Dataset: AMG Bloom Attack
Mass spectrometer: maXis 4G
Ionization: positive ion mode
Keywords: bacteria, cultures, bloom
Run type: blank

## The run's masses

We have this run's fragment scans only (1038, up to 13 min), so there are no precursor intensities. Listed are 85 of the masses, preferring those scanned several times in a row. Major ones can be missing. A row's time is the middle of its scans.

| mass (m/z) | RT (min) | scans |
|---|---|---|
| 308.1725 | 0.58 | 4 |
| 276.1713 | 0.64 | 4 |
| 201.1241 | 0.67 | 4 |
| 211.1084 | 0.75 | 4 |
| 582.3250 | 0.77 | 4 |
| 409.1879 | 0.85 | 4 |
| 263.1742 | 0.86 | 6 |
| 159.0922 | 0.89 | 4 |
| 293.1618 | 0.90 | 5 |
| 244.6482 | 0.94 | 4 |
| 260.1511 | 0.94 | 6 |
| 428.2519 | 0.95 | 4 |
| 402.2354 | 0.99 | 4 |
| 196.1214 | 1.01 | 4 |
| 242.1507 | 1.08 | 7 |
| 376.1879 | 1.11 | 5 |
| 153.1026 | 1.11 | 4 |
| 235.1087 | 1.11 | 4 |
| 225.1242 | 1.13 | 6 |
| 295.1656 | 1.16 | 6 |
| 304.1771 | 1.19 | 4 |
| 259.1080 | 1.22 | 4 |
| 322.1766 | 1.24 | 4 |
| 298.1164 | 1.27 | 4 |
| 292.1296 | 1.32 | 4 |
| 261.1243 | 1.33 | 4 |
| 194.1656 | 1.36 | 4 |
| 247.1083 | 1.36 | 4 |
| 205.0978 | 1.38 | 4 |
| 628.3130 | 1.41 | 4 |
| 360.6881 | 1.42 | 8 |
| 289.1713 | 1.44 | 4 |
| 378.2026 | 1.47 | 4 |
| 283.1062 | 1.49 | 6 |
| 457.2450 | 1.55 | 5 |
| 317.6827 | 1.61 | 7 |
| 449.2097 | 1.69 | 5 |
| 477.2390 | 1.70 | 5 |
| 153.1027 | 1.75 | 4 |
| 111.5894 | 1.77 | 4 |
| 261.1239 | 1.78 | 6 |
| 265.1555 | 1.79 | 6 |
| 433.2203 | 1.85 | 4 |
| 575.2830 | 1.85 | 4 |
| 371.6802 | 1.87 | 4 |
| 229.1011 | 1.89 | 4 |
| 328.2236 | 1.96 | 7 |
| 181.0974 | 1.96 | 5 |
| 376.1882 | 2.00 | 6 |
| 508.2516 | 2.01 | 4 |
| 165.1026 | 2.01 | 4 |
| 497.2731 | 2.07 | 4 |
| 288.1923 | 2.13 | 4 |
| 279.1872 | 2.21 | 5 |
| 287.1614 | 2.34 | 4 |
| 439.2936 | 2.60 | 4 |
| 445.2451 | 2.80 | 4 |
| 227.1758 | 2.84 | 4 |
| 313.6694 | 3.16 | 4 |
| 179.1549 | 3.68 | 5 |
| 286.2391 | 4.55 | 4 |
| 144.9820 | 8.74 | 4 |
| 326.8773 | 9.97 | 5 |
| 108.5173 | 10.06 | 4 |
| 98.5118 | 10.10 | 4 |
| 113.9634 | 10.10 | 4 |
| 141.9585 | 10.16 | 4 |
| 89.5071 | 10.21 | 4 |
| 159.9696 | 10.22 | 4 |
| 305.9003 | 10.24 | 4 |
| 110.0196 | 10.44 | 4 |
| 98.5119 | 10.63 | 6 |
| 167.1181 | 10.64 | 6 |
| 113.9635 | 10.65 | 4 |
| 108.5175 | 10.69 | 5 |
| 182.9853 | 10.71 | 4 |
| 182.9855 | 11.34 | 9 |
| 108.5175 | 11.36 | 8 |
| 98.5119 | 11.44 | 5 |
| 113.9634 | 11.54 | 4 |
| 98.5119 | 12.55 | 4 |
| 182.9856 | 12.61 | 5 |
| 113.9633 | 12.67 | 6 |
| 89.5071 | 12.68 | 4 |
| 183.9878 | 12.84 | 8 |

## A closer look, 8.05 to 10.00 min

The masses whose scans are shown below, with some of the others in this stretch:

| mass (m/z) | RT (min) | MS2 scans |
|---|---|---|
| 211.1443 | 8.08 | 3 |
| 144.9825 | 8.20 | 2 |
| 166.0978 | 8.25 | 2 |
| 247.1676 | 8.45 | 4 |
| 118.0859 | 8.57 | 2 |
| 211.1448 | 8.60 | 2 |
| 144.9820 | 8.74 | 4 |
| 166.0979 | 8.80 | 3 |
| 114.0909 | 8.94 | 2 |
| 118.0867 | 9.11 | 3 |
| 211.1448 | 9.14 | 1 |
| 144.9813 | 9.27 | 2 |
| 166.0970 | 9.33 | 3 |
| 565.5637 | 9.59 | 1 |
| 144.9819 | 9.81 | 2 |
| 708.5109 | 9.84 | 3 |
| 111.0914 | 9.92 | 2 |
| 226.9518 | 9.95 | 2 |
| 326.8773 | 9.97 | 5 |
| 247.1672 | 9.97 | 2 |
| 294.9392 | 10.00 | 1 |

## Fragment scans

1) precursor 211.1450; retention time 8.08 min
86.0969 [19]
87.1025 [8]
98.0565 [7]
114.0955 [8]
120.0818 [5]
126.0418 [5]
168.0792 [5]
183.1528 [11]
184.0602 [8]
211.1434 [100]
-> Assigned ions: 120.0818 C8H10N+, 86.0969 C5H12N+. Ion C11H19N2O2+, likely [M+H]+ of C11H18N2O2; structure open.

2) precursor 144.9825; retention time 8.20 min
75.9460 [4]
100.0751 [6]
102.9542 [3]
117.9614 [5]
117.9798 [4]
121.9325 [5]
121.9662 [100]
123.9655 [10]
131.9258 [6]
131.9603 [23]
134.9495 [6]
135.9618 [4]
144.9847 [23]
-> Reads as inorganic or metal-containing ion. Estimated probability 0.80.

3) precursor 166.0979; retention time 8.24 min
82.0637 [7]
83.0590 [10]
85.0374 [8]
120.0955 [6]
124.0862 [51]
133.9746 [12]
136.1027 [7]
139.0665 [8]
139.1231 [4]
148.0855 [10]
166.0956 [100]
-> Ion C8H12N3O+, likely [M+H]+ of C8H11N3O; structure open. This scan alone may not settle the call. Estimated probability 0.86.
Chance of each structure for C8H11N3O [M+H]+: CC(=O)Nc1cnc(C)nc1C (in silico), p=0.06; N-(2,5-dimethylpyrimidin-4-yl)acetamide, CC(=O)Nc1nc(C)ncc1C (in silico), p=0.05; N-(4,6-dimethylpyrimidin-2-yl)acetamide, CC(=O)Nc1nc(C)cc(C)n1, p=0.05; 1-(4,6-dimethyl-1,3,5-triazin-2-yl)propan-2-one, CC(=O)Cc1nc(C)nc(C)n1, p=0.05; something else, p=0.79

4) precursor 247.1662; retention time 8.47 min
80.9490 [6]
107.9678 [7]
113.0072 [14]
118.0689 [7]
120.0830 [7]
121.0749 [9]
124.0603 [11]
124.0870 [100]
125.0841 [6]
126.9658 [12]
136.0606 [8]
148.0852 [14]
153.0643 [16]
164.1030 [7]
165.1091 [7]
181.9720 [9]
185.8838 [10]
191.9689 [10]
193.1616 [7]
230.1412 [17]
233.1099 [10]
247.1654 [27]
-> Composition C12H19N6+; not identified further. This scan alone may not settle the call. Estimated probability 0.97.

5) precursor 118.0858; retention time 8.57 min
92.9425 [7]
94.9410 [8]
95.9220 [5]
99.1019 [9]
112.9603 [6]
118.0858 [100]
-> Ion formula probably C5H12NO2+.

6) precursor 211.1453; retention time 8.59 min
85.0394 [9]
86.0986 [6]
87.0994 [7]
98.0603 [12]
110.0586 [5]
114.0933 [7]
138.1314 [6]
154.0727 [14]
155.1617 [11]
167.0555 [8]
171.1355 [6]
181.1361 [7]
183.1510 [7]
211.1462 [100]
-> Assigned ions: 183.1510 C10H19N2O+, 98.0603 C5H8NO+, 85.0394 C3H5N2O+. [M+H]+ of C11H18N2O2; a weak lead is Cyclo(proline-leucine), CC(C)CC1NC(=O)C2CCCN2C1=O or something close to it.

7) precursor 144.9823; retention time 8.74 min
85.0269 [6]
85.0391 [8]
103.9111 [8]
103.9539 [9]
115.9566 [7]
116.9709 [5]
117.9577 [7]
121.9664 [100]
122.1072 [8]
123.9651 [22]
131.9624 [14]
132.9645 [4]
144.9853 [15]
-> Reads as inorganic or metal-containing ion. Estimated probability 0.80.

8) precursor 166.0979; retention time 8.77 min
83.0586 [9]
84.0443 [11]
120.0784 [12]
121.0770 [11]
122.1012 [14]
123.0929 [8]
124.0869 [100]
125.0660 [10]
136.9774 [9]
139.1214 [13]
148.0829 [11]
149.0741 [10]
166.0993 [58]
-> Ion C8H12N3O+, likely [M+H]+ of C8H11N3O; structure open. This scan alone may not settle the call. Estimated probability 0.80.

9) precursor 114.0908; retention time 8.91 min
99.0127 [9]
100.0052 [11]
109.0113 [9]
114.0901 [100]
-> Ion formula probably C6H12NO+. This scan alone may not settle the call.

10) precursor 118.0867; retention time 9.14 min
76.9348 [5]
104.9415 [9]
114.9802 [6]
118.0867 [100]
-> Ion formula probably C5H12NO2+.

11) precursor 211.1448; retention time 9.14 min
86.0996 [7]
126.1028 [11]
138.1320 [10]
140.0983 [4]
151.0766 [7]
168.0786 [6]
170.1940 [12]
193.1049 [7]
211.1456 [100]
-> Composition C11H19N2O2+; not identified further. This scan alone may not settle the call.

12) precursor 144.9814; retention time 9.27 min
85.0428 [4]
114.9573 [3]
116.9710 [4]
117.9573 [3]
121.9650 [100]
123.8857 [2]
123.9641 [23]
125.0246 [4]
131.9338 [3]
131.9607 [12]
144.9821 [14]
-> Reads as inorganic or metal-containing ion. Estimated probability 0.80.

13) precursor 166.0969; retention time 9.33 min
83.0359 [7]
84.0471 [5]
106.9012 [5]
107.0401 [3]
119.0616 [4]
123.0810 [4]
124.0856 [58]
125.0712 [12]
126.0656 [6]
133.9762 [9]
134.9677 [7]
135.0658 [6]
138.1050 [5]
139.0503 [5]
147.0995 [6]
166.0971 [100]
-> Ion C8H12N3O+, likely [M+H]+ of C8H11N3O; structure open. This scan alone may not settle the call. Estimated probability 0.90.
Chance of each structure for C8H11N3O [M+H]+: N-(2,5-dimethylpyrimidin-4-yl)acetamide, CC(=O)Nc1nc(C)ncc1C (in silico), p=0.06; N-(2,6-dimethylpyrimidin-4-yl)acetamide, CC(=O)Nc1cc(C)nc(C)n1 (in silico), p=0.05; N-(4,6-dimethylpyrimidin-2-yl)acetamide, CC(=O)Nc1nc(C)cc(C)n1, p=0.05; something else, p=0.84

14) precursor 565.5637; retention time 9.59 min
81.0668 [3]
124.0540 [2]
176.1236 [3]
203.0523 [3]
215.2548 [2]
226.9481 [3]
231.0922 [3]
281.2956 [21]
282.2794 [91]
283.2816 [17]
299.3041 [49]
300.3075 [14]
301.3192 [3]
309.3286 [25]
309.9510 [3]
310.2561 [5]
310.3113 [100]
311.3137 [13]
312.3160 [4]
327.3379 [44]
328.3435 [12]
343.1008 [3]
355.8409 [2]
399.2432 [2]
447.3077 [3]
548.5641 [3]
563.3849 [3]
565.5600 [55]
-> Fragment formulas: 327.3379 C20H43N2O+, 310.3113 C20H40NO+, 299.3041 C18H39N2O+, 282.2794 C18H36NO+. [M+H]+ of C36H72N2O2; probably N-[2-(hexadecanoylamino)ethyl]octadecanamide, CCCCCCCCCCCCCCCCCC(=O)NCCNC(=O)CCCCCCCCCCCCCCC or a near isomer. Estimated probability 0.72.

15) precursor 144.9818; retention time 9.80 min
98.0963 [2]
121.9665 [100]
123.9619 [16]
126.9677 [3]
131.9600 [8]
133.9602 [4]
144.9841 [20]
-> Reads as inorganic or metal-containing ion. Estimated probability 0.80.

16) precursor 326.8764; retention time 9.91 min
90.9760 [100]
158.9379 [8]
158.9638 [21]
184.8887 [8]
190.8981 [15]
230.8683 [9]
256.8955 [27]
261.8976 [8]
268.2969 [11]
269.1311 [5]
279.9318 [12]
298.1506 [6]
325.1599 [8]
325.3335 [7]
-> Reads as inorganic or metal-containing ion. Estimated probability 0.80.

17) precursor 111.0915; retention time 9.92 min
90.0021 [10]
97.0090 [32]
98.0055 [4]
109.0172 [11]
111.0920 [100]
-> Ion formula probably C6H11N2+.

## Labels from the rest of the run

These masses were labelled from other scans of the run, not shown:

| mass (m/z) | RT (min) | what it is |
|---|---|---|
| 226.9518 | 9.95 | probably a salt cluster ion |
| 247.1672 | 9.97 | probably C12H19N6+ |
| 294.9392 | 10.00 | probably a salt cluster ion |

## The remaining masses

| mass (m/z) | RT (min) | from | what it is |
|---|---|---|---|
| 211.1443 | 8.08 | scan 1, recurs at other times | probably C11H18N2O2 [M+H]+ (perhaps background, or a peak's tail) |
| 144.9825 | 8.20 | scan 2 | probably an inorganic or metal-containing ion |
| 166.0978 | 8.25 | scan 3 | probably C8H11N3O [M+H]+ |
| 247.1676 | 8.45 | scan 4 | probably C12H19N6+ |
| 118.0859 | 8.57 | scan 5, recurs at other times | tentatively C5H12NO2+ (perhaps background, or a peak's tail) |
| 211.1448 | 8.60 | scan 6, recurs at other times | tentatively Cyclo(proline-leucine) or an isomer, C11H18N2O2 [M+H]+ (perhaps background, or a peak's tail) |
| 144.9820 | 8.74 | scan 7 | probably an inorganic or metal-containing ion |
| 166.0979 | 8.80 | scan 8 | probably C8H11N3O [M+H]+ |
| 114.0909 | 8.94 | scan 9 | tentatively C6H12NO+ |
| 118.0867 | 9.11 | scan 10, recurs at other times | tentatively C5H12NO2+ (perhaps background, or a peak's tail) |
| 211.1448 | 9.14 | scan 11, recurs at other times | probably C11H19N2O2+ (perhaps background, or a peak's tail) |
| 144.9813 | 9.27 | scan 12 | probably an inorganic or metal-containing ion |
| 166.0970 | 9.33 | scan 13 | probably C8H11N3O [M+H]+ |
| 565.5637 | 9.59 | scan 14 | likely N-[2-(hexadecanoylamino)ethyl]octadecanamide or an isomer, C36H72N2O2 [M+H]+, usually a lab contaminant |
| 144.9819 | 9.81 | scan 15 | probably an inorganic or metal-containing ion |
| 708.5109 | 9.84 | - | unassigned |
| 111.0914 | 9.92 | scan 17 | tentatively C6H11N2+ |
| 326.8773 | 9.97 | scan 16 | probably an inorganic or metal-containing ion |